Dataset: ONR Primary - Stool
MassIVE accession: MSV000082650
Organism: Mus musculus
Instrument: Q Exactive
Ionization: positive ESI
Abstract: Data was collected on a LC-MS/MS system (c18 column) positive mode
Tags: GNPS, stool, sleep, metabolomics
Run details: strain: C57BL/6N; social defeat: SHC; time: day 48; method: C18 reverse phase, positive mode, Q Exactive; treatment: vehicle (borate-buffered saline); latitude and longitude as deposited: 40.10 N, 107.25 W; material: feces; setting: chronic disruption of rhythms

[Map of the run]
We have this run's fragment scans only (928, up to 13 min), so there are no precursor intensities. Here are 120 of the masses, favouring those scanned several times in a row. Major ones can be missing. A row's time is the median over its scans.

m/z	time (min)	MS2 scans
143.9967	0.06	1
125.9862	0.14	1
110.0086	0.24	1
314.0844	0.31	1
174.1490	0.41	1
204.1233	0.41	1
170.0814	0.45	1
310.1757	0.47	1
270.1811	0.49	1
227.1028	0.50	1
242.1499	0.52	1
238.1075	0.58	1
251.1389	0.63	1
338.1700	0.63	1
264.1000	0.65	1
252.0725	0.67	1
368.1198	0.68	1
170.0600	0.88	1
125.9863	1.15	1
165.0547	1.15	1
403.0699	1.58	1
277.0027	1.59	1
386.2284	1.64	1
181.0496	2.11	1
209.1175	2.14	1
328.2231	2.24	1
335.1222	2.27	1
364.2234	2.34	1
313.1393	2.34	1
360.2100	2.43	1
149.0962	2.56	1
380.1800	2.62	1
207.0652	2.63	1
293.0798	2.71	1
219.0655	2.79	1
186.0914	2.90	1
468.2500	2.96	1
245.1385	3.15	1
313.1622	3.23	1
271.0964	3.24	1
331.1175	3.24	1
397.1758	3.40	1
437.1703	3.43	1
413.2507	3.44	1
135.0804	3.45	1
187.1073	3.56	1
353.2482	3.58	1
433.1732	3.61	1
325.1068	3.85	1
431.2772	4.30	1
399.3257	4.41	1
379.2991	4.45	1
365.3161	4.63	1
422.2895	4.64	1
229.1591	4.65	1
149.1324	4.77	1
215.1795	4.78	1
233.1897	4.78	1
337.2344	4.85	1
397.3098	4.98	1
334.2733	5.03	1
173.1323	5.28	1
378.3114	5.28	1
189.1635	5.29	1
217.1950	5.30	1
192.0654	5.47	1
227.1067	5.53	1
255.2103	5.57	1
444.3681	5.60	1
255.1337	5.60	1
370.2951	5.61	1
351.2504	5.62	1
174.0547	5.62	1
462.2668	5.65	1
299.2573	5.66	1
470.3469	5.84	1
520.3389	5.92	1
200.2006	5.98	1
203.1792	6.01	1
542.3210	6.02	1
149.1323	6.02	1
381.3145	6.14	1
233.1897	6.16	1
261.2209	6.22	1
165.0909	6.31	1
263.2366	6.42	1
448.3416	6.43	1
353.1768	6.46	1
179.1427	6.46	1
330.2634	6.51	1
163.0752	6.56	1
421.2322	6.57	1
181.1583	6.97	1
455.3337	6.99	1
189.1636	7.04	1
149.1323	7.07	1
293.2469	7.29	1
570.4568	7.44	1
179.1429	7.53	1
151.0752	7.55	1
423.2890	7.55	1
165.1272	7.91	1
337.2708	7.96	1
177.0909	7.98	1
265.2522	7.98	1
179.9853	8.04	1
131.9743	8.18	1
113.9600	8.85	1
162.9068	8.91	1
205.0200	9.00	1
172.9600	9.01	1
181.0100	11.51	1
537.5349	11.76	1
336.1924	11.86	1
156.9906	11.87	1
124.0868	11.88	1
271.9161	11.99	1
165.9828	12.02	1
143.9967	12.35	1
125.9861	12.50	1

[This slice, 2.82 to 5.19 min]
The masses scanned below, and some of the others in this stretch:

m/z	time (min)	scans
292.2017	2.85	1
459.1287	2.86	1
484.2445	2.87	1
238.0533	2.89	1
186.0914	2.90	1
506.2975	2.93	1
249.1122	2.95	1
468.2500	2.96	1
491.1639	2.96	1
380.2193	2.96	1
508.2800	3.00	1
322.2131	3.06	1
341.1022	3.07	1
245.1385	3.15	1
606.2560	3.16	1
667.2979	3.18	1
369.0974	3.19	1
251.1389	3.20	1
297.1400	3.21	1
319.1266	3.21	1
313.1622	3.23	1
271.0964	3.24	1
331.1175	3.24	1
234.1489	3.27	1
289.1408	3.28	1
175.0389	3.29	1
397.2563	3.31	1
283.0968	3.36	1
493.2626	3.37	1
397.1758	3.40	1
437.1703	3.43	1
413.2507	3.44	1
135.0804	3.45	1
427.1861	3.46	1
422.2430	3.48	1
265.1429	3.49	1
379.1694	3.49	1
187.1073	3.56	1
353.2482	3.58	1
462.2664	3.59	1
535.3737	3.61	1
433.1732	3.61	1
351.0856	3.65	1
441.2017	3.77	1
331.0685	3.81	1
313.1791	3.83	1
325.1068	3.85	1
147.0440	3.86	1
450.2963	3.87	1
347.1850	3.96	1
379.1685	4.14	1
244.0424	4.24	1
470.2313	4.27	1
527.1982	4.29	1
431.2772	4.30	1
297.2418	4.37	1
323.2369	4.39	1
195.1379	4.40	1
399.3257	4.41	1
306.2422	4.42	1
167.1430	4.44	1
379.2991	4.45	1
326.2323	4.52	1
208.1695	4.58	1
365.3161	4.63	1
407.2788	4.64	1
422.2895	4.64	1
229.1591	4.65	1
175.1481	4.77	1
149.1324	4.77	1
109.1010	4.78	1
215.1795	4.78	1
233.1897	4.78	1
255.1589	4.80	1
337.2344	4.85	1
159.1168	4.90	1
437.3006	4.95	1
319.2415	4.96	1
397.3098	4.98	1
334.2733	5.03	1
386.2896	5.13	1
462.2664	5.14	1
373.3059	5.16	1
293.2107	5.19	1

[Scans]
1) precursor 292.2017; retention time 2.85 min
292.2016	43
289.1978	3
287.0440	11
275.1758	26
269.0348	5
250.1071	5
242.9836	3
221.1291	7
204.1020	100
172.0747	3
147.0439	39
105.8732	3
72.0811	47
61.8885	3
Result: Likely formula C16H25N3O2 ([M+H]+, ion C16H26N3O2+). (p = 0.95).
Annotated peaks:
  292.2016 = precursor
  275.1758 = C16H23N2O2+ (NH3 lost)
  221.1291 = C12H17N2O2+ (C4H9N lost)
  204.1020 = C12H14NO2+ (C4H12N2 lost)
  147.0439 = C9H7O2+
  72.0811 = C4H10N+
Possible structures for C16H25N3O2 [M+H]+ (probability):
  NCCCCNCCCNC(=O)C=Cc1ccc(O)cc1 (in silico), p=0.19
  p-Coumaroyl spermidine, NCCCNCCCCNC(=O)C=Cc1ccc(O)cc1, p=0.13
  not listed, p=0.68

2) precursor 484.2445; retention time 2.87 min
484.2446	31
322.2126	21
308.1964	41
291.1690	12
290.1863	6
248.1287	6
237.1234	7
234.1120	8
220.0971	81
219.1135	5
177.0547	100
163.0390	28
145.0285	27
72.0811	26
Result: Formula C26H33N3O6, ion [M+H]+. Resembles Caffeoyl,feruloyl-spermidine (COc1cc(C=CC(=O)NCCCCNCCCNC(=O)C=Cc2ccc(O)c(O)c2)ccc1O) but not peak for peak; possibly an isomer. Class: Cinnamic acids and derivatives.
Annotated peaks:
  484.2446 = precursor
  322.2126 = C17H28N3O3+
  308.1964 = C16H26N3O3+
  248.1287 = C14H18NO3+
  220.0971 = C12H14NO3+
  177.0547 = C10H9O3+
  163.0390 = C9H7O3+

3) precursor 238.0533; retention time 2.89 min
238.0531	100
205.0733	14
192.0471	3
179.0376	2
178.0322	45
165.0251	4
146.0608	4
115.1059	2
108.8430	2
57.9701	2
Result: Likely formula C11H11NO3S ([M+H]+, ion C11H12NO3S+). (p = 0.71).
Annotated peaks:
  238.0531 = precursor
  205.0733 = C11H11NO3+•
  192.0471 = C10H10NOS+ (CH2O2 lost)
  178.0322 = C9H8NOS+ (C2H4O2 lost)
  146.0608 = C9H8NO+ (C2H4O2S lost)

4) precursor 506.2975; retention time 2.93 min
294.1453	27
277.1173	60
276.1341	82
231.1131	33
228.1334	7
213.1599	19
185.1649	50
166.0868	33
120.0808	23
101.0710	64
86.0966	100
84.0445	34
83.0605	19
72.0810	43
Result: Likely formula C25H39N5O6 ([M+H]+, ion C25H40N5O6+). (p = 0.98). Class: Polypeptides.
Annotated peaks:
  294.1453 = C14H20N3O4+
  276.1341 = C14H18N3O3+
  231.1131 = C13H15N2O2+
  228.1334 = C10H18N3O3+
  213.1599 = C11H21N2O2+
  185.1649 = C10H21N2O+
  166.0868 = C9H12NO2+
  120.0808 = C8H10N+
  101.0710 = C4H9N2O+
  86.0966 = C5H12N+
  84.0445 = C4H6NO+
  83.0605 = C4H7N2+
  72.0810 = C4H10N+
Possible structures for C25H39N5O6 [M+H]+ (probability):
  CCC(C)C(N)C(=O)NC(C(=O)NC(CCC(N)=O)C(=O)NC(Cc1ccccc1)C(=O)O)C(C)C (in silico), p=0.20
  not listed, p=0.80

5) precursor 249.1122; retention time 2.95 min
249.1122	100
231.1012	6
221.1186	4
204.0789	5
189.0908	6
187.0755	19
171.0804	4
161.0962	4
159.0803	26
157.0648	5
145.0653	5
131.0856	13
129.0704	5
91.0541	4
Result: Composition C14H17O4+; not identified further. (p = 1.00).
Annotated peaks:
  249.1122 = precursor
  231.1012 = C14H15O3+ (H2O lost)
  204.0789 = C12H12O3+•
  189.0908 = C12H13O2+ (C2H4O2 lost)
  187.0755 = C12H11O2+ (C2H6O2 lost)
  171.0804 = C12H11O+ (C2H6O3 lost)
  161.0962 = C11H13O+ (C3H4O3 lost)
  159.0803 = C11H11O+ (C3H6O3 lost)
  157.0648 = C11H9O+ (C3H8O3 lost)
  145.0653 = C10H9O+
  131.0856 = C10H11+
  129.0704 = C10H9+
  91.0541 = C7H7+

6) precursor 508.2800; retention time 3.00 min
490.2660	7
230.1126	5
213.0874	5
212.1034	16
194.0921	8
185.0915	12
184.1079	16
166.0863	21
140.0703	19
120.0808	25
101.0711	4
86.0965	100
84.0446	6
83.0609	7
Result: Candidate ion formulas, none certain: C29H38N3O5+ 0.71. Top candidate: [M+H]+ of C29H37N3O5. If C29H38N3O5+: assigned ions: 230.1126 C9H16N3O4+, 213.0874 C9H13N2O4+, 212.1034 C9H14N3O3+, 194.0921 C9H12N3O2+, 185.0915 C8H13N2O3+, 184.1079 C8H14N3O2+, 166.0863 C9H12NO2+, 140.0703 C7H10NO2+, 120.0808 C8H10N+, 101.0711 C4H9N2O+, 86.0965 C5H12N+, 84.0446 C4H6NO+, 83.0609 C4H7N2+. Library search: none.

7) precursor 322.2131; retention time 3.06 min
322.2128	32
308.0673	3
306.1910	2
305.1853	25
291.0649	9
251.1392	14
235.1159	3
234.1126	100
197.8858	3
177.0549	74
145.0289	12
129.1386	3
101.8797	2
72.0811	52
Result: Likely formula C17H27N3O3 ([M+H]+, ion C17H28N3O3+). (p = 0.99). Class: Phenols.
Annotated peaks:
  322.2128 = precursor
  305.1853 = C17H25N2O3+ (NH3 lost)
  251.1392 = C13H19N2O3+ (C4H9N lost)
  234.1126 = C13H16NO3+ (C4H12N2 lost)
  177.0549 = C10H9O3+
  145.0289 = C9H5O2+
  72.0811 = C4H10N+
Possible structures for C17H27N3O3 [M+H]+ (probability):
  COc1cc(C=CC(=O)NCCCNCCCCN)ccc1O (in silico), p=0.18
  COc1cc(C=CC(=O)NCCCCNCCCN)ccc1O, p=0.16
  not listed, p=0.66

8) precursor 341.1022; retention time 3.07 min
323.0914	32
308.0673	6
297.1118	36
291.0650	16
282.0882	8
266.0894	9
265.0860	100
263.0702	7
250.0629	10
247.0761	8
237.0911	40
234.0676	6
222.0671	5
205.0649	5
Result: Likely formula C19H16O6 ([M+H]+, ion C19H17O6+). (p = 0.97).
Annotated peaks:
  323.0914 = C19H15O5+ (H2O lost)
  297.1118 = C18H17O4+ (CO2 lost)
  291.0650 = C18H11O4+
  265.0860 = C17H13O3+ (C2H4O3 lost)
  263.0702 = C17H11O3+ (C2H6O3 lost)
  250.0629 = C16H10O3+•
  247.0761 = C17H11O2+ (C2H6O4 lost)
  237.0911 = C16H13O2+
  205.0649 = C15H9O+

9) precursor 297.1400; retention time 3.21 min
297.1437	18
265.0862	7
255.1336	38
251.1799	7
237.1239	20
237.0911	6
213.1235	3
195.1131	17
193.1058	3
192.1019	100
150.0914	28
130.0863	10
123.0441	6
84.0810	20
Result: Small ions: 150.0914 C9H12NO+, 84.0810 C5H10N+. Often a marker: 84.0810 (lysine or pipecolate immonium); isomers are possible. No formula scored well. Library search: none.

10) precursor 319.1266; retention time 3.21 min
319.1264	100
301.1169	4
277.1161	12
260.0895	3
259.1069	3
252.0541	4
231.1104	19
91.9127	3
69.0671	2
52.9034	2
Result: Likely formula C14H20N2O5 ([M+Na]+, ion C14H20N2NaO5+). (p = 0.92). Class: Carboxylic acids and derivatives.
Annotated peaks:
  319.1264 = precursor
  301.1169 = C14H18N2NaO4+ (H2O lost)
  277.1161 = C12H18N2NaO4+ (C2H2O lost)
  260.0895 = C12H15NNaO4+ (C2H5NO lost)
  259.1069 = C14H15N2O3+
  231.1104 = C11H16N2NaO2+ (C3H4O3 lost)

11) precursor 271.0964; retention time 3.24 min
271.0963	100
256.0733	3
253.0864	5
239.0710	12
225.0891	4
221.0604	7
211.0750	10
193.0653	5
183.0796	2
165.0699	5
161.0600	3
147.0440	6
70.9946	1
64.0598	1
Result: Composition C16H15O4+; not identified further. (p = 1.00).
Annotated peaks:
  271.0963 = precursor
  256.0733 = C15H12O4+•
  253.0864 = C16H13O3+ (H2O lost)
  239.0710 = C15H11O3+ (CH4O lost)
  221.0604 = C15H9O2+
  211.0750 = C14H11O2+ (C2H4O2 lost)
  193.0653 = C14H9O+ (C2H6O3 lost)
  183.0796 = C13H11O+ (C3H4O3 lost)
  165.0699 = C13H9+
  161.0600 = C10H9O2+
  147.0440 = C9H7O2+

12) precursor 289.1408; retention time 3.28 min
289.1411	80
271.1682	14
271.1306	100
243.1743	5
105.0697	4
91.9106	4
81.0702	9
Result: Composition C15H22NaO4+; not identified further. (p = 0.92).
Annotated peaks:
  289.1411 = precursor
  271.1306 = C15H20NaO3+ (H2O lost)
  81.0702 = C6H9+

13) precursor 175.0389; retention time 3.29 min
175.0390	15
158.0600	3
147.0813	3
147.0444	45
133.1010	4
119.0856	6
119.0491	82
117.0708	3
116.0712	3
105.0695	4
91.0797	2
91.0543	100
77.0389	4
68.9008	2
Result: Composition C10H7O3+; not identified further. (p = 1.00).
Annotated peaks:
  175.0390 = precursor
  147.0444 = C9H7O2+ (CO lost)
  119.0491 = C8H7O+ (C2O2 lost)
  91.0543 = C7H7+ (C3O3 lost)

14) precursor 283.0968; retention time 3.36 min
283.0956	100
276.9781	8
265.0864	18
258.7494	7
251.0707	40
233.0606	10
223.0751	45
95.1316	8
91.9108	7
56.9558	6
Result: Composition C17H15O4+; not identified further. (p = 0.98).
Annotated peaks:
  283.0956 = precursor
  265.0864 = C17H13O3+ (H2O lost)
  251.0707 = C16H11O3+ (CH4O lost)
  233.0606 = C16H9O2+
  223.0751 = C15H11O2+ (C2H4O2 lost)

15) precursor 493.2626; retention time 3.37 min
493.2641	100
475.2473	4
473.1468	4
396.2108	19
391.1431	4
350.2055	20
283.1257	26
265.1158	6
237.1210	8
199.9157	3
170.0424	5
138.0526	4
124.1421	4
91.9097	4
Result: Likely formula C22H38N4O7 ([M+Na]+, ion C22H38N4NaO7+). (p = 0.95).
Annotated peaks:
  493.2641 = precursor
  396.2108 = C17H31N3NaO6+ (C5H7NO lost)
  350.2055 = C16H29N3NaO4+
  265.1158 = C11H18N2NaO4+
  237.1210 = C10H18N2NaO3+
  170.0424 = C5H9NNaO4+
  138.0526 = C5H9NNaO2+

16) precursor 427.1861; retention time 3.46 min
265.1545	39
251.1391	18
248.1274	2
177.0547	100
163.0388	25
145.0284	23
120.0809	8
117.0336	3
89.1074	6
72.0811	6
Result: Likely formula C23H26N2O6 ([M+H]+, ion C23H27N2O6+). (p = 1.00). Class: Phenols.
Annotated peaks:
  265.1545 = C14H21N2O3+
  251.1391 = C13H19N2O3+
  177.0547 = C10H9O3+
  163.0388 = C9H7O3+
  145.0284 = C9H5O2+
  120.0809 = C8H10N+
  89.1074 = C4H13N2+
  72.0811 = C4H10N+
Possible structures for C23H26N2O6 [M+H]+ (probability):
  COc1cc(C=CC(=O)NCCCCNC(=O)C=Cc2ccc(O)c(O)c2)ccc1O (in silico), p=0.20
  not listed, p=0.80

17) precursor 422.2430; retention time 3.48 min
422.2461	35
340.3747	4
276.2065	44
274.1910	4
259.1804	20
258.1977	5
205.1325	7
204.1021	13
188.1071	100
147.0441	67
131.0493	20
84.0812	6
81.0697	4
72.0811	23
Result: Likely formula C25H31N3O3 ([M+H]+, ion C25H32N3O3+). (p = 0.95).
Annotated peaks:
  422.2461 = precursor
  276.2065 = C16H26N3O+
  259.1804 = C16H23N2O+
  204.1021 = C12H14NO2+
  188.1071 = C12H14NO+
  147.0441 = C9H7O2+
  131.0493 = C9H7O+
  84.0812 = C5H10N+
  81.0697 = C6H9+
  72.0811 = C4H10N+

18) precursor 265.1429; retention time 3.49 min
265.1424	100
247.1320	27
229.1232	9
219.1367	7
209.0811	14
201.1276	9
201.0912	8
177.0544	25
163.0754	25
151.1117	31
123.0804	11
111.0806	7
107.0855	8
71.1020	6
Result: Composition C15H21O4+; not identified further. (p = 1.00). Class: Prenol lipids.
Annotated peaks:
  265.1424 = precursor
  247.1320 = C15H19O3+ (H2O lost)
  229.1232 = C15H17O2+ (2 H2O lost)
  209.0811 = C11H13O4+ (C4H8 lost)
  201.1276 = C14H17O+ (CH2O2 + H2O lost)
  201.0912 = C13H13O2+
  177.0544 = C10H9O3+ (C5H12O lost)
  163.0754 = C10H11O2+
  151.1117 = C10H15O+
  123.0804 = C8H11O+
  111.0806 = C7H11O+
  107.0855 = C8H11+

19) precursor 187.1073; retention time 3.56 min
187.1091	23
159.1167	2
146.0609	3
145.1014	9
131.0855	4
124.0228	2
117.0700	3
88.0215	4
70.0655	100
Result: Likely formula C8H14N2O3 ([M+H]+, ion C8H15N2O3+). (p = 0.96). Class: Carboxylic acids and derivatives.
Annotated peaks:
  187.1091 = precursor
  70.0655 = C4H8N+
Possible structures for C8H14N2O3 [M+H]+ (probability):
  H-pro-ala-oh, CC(NC(=O)C1CCCN1)C(=O)O, p=0.19
  not listed, p=0.81

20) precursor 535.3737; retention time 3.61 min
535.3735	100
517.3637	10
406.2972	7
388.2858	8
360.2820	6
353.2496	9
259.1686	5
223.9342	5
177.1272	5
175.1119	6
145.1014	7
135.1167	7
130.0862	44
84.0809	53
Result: Likely formula C30H50N2O6 ([M+H]+, ion C30H51N2O6+). (p = 0.88). Class: Steroids and steroid derivatives.
Annotated peaks:
  535.3735 = precursor
  517.3637 = C30H49N2O5+ (H2O lost)
  388.2858 = C24H38NO3+
  360.2820 = C27H36+•
  259.1686 = C17H23O2+
  177.1272 = C12H17O+
  175.1119 = C12H15O+
  145.1014 = C11H13+
  135.1167 = C10H15+
  130.0862 = C6H12NO2+
  84.0809 = C5H10N+
Possible structures for C30H50N2O6 [M+H]+ (probability):
  CC(CCC(=O)NC(CCCCN)C(=O)O)C1CCC2C3C(=O)C(O)C4CC(O)CCC4(C)C3CCC12C (in silico), p=0.13
  CC(CCC(=O)O)C1CCC2C3C(O)CC4CC(NC(CCCCN)C(=O)O)CCC4(C)C3CC(=O)C12C (in silico), p=0.05
  not listed, p=0.82

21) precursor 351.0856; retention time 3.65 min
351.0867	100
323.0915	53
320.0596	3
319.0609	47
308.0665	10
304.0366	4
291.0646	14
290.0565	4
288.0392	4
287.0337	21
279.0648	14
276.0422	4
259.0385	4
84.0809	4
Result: Composition C20H15O6+; not identified further. (p = 0.95).
Annotated peaks:
  351.0867 = precursor
  323.0915 = C19H15O5+ (CO lost)
  319.0609 = C19H11O5+ (CH4O lost)
  291.0646 = C18H11O4+ (C2H4O2 lost)
  279.0648 = C17H11O4+ (C3H4O2 lost)

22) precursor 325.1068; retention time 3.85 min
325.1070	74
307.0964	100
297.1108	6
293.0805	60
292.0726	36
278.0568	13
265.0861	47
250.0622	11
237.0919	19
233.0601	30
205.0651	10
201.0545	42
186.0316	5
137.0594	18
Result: Composition C19H17O5+; not identified further. (p = 1.00).
Annotated peaks:
  325.1070 = precursor
  307.0964 = C19H15O4+ (H2O lost)
  293.0805 = C18H13O4+ (CH4O lost)
  292.0726 = C18H12O4+•
  278.0568 = C17H10O4+•
  265.0861 = C17H13O3+ (C2H4O2 lost)
  250.0622 = C16H10O3+•
  237.0919 = C16H13O2+ (C3H4O3 lost)
  233.0601 = C16H9O2+ (C3H8O3 lost)
  205.0651 = C15H9O+
  201.0545 = C12H9O3+
  137.0594 = C8H9O2+

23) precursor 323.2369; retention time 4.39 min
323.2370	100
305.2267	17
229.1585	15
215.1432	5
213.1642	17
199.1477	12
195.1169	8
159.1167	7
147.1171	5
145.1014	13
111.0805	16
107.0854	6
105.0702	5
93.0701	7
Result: Best ion formula, uncertain: C23H31O+. (p = 0.73).
Annotated peaks:
  323.2370 = precursor
  305.2267 = C23H29+ (H2O lost)
  229.1585 = C16H21O+ (C7H10 lost)
  215.1432 = C15H19O+
  213.1642 = C16H21+
  199.1477 = C15H19+
  195.1169 = C15H15+
  159.1167 = C12H15+
  147.1171 = C11H15+
  145.1014 = C11H13+
  111.0805 = C7H11O+
  107.0854 = C8H11+
  105.0702 = C8H9+
  93.0701 = C7H9+

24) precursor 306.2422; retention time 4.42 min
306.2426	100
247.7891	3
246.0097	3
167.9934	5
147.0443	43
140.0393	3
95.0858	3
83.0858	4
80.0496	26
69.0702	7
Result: Best ion formula, uncertain: C19H32NO2+. (p = 0.81).
Annotated peaks:
  306.2426 = precursor
  147.0443 = C9H7O2+
  95.0858 = C7H11+
  83.0858 = C6H11+
  80.0496 = C5H6N+
  69.0702 = C5H9+

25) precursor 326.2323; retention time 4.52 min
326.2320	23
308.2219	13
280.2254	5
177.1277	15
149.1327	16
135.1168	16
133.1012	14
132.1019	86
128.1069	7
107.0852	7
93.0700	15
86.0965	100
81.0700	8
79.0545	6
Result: Composition C18H32NO4+; not identified further. (p = 1.00). Class: Carboxylic acids and derivatives.
Annotated peaks:
  326.2320 = precursor
  308.2219 = C18H30NO3+ (H2O lost)
  177.1277 = C12H17O+
  149.1327 = C11H17+
  135.1168 = C10H15+
  133.1012 = C10H13+
  132.1019 = C6H14NO2+
  128.1069 = C7H14NO+
  107.0852 = C8H11+
  93.0700 = C7H9+
  86.0965 = C5H12N+
  81.0700 = C6H9+
  79.0545 = C6H7+
Possible structures for C18H31NO4 [M+H]+ (probability):
  N-<9,10-dihydrojasmonoyl>-(S)-isoleucine, CCCCCC1C(=O)CCC1CC(=O)NC(C(=O)O)C(C)CC, p=0.21
  not listed, p=0.79

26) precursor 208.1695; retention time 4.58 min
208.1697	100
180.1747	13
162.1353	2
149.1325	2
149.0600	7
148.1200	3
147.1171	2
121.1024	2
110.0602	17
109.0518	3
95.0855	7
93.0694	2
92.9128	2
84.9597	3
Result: Composition C13H22NO+; not identified further. (p = 1.00).
Annotated peaks:
  208.1697 = precursor
  180.1747 = C12H22N+ (CO lost)
  149.1325 = C11H17+ (C2H5NO lost)
  147.1171 = C11H15+ (C2H7NO lost)
  110.0602 = C6H8NO+ (C7H14 lost)
  109.0518 = C6H7NO+•
  95.0855 = C7H11+
  93.0694 = C7H9+
Possible structures for C13H21NO [M+H]+ (probability):
  5-octyl-1H-pyrrole-2-carbaldehyde, CCCCCCCCc1ccc(C=O)[nH]1, p=0.48
  5-octyl-1H-pyrrole-3-carbaldehyde, CCCCCCCCc1cc(C=O)c[nH]1, p=0.08
  not listed, p=0.44

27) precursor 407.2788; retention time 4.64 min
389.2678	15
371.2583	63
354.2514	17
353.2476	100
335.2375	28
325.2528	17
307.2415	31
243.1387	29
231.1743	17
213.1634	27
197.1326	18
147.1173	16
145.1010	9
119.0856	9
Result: C24H38O5, seen as [M+H]+. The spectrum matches 3-alpha-7-beta-12-keto, CC(CCC(=O)O)C1CCC2C3C(O)CC4CC(O)CCC4(C)C3CC(=O)C12C (MSI level 2). Compound class: Lipids and lipid-like molecules / Steroids and steroid derivatives.
Annotated peaks:
  389.2678 = C24H37O4+ (H2O lost)
  371.2583 = C24H35O3+ (2 H2O lost)
  353.2476 = C24H33O2+ (3 H2O lost)
  335.2375 = C24H31O+
  325.2528 = C23H33O+
  307.2415 = C23H31+
  231.1743 = C16H23O+
  213.1634 = C16H21+
  197.1326 = C15H17+
  147.1173 = C11H15+
  145.1010 = C11H13+
  119.0856 = C9H11+

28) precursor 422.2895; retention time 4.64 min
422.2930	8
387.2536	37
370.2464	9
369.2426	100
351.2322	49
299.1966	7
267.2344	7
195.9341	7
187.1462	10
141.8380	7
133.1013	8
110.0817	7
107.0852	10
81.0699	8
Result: Composition C24H40NO5+; not identified further. (p = 1.00). Class: Steroids and steroid derivatives.
Annotated peaks:
  422.2930 = precursor
  387.2536 = C24H35O4+ (H2O + NH3 lost)
  369.2426 = C24H33O3+ (2 H2O + NH3 lost)
  351.2322 = C24H31O2+
  133.1013 = C10H13+
  107.0852 = C8H11+
  81.0699 = C6H9+
Possible structures for C24H36O5 [M+NH4]+ (probability):
  6,7-diketolithocholic acid, CC(CCC(=O)O)C1CCC2C3C(=O)C(=O)C4CC(O)CCC4(C)C3CCC12C, p=0.13
  3a-7,12-diketo-cholanic-acid, CC(CCC(=O)O)C1CCC2C3C(=O)CC4CC(O)CCC4(C)C3CC(=O)C12C, p=0.11
  not listed, p=0.76

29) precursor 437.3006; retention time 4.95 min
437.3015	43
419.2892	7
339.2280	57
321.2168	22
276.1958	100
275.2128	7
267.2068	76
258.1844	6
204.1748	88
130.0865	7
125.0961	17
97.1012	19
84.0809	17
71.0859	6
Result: Composition C24H41N2O5+; not identified further. (p = 0.93).
Annotated peaks:
  437.3015 = precursor
  419.2892 = C24H39N2O4+ (H2O lost)
  339.2280 = C18H31N2O4+ (C6H10O lost)
  321.2168 = C18H29N2O3+
  276.1958 = C17H26NO2+
  275.2128 = C17H27N2O+
  267.2068 = C15H27N2O2+
  258.1844 = C17H24NO+
  204.1748 = C14H22N+
  130.0865 = C6H12NO2+
  125.0961 = C8H13O+
  97.1012 = C7H13+
  84.0809 = C5H10N+
  71.0859 = C5H11+

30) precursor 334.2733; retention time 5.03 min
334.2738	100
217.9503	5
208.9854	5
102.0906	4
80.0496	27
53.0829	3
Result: Composition C21H36NO2+; not identified further. (p = 0.95).
Annotated peaks:
  334.2738 = precursor
  102.0906 = C5H12NO+
  80.0496 = C5H6N+

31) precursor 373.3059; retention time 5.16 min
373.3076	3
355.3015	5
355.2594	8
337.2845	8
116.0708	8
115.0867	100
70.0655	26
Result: Likely formula C20H40N2O4 ([M+H]+, ion C20H41N2O4+). (p = 0.99). Class: Carboxylic acids and derivatives.
Annotated peaks:
  373.3076 = precursor
  337.2845 = C20H37N2O2+ (2 H2O lost)
  116.0708 = C5H10NO2+
  115.0867 = C5H11N2O+
  70.0655 = C4H8N+

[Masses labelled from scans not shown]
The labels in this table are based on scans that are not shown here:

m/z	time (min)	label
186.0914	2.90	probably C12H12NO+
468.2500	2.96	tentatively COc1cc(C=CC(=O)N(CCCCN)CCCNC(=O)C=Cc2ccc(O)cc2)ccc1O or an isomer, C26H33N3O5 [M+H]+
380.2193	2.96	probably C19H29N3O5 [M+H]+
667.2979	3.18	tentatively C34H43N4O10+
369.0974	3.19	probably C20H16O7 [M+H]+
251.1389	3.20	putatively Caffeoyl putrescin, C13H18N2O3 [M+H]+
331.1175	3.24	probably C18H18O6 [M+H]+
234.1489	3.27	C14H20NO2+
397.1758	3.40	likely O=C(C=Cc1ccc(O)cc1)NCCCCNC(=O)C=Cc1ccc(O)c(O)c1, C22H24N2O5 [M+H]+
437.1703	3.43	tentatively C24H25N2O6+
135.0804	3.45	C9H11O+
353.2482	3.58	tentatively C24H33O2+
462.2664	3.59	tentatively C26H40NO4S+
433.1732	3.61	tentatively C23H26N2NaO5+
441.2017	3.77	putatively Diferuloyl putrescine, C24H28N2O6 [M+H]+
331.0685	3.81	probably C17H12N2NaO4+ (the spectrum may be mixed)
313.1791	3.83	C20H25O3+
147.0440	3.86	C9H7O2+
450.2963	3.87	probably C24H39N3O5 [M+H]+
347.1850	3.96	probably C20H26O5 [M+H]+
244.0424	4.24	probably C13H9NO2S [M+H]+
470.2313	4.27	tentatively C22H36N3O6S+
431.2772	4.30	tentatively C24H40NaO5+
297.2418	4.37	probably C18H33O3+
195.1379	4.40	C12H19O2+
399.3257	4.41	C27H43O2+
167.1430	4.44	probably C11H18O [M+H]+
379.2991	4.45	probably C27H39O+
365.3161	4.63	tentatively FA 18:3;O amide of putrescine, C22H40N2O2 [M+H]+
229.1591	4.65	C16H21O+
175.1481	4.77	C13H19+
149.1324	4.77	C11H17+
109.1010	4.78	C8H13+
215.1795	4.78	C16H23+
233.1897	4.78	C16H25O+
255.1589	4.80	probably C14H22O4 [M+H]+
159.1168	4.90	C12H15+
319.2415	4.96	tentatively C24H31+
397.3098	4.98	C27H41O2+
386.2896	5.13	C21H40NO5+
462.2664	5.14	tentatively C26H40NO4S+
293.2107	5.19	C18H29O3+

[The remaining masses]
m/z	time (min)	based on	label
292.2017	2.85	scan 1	probably C16H25N3O2 [M+H]+
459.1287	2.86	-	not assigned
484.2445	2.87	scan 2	tentatively Caffeoyl,feruloyl-spermidine or an isomer, C26H33N3O6 [M+H]+
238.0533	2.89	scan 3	probably C11H11NO3S [M+H]+
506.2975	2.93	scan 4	probably C25H39N5O6 [M+H]+
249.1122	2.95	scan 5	C14H17O4+
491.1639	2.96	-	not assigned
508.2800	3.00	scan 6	not assigned
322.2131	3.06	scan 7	probably C17H27N3O3 [M+H]+
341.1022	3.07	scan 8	probably C19H16O6 [M+H]+
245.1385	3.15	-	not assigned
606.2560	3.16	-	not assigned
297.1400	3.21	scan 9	not assigned
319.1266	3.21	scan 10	probably C14H20N2O5 [M+Na]+
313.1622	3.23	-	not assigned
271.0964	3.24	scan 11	C16H15O4+
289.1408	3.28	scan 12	C15H22NaO4+
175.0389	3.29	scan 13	C10H7O3+
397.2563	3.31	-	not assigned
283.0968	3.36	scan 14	C17H15O4+
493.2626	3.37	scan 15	probably C22H38N4O7 [M+Na]+
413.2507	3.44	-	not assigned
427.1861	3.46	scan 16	probably C23H26N2O6 [M+H]+
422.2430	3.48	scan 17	probably C25H31N3O3 [M+H]+
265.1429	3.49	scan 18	C15H21O4+
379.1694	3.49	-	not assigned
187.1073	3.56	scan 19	probably C8H14N2O3 [M+H]+
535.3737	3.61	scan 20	probably C30H50N2O6 [M+H]+
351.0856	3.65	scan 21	C20H15O6+
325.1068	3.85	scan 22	C19H17O5+
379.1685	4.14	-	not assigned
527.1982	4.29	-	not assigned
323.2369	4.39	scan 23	tentatively C23H31O+
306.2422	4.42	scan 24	tentatively C19H32NO2+
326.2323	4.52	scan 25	C18H32NO4+
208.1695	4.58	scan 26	C13H22NO+
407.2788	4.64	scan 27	putatively 3-alpha-7-beta-12-keto, C24H38O5 [M+H]+
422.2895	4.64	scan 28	C24H40NO5+
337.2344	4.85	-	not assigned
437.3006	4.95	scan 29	C24H41N2O5+
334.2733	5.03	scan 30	C21H36NO2+
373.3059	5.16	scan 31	probably C20H40N2O4 [M+H]+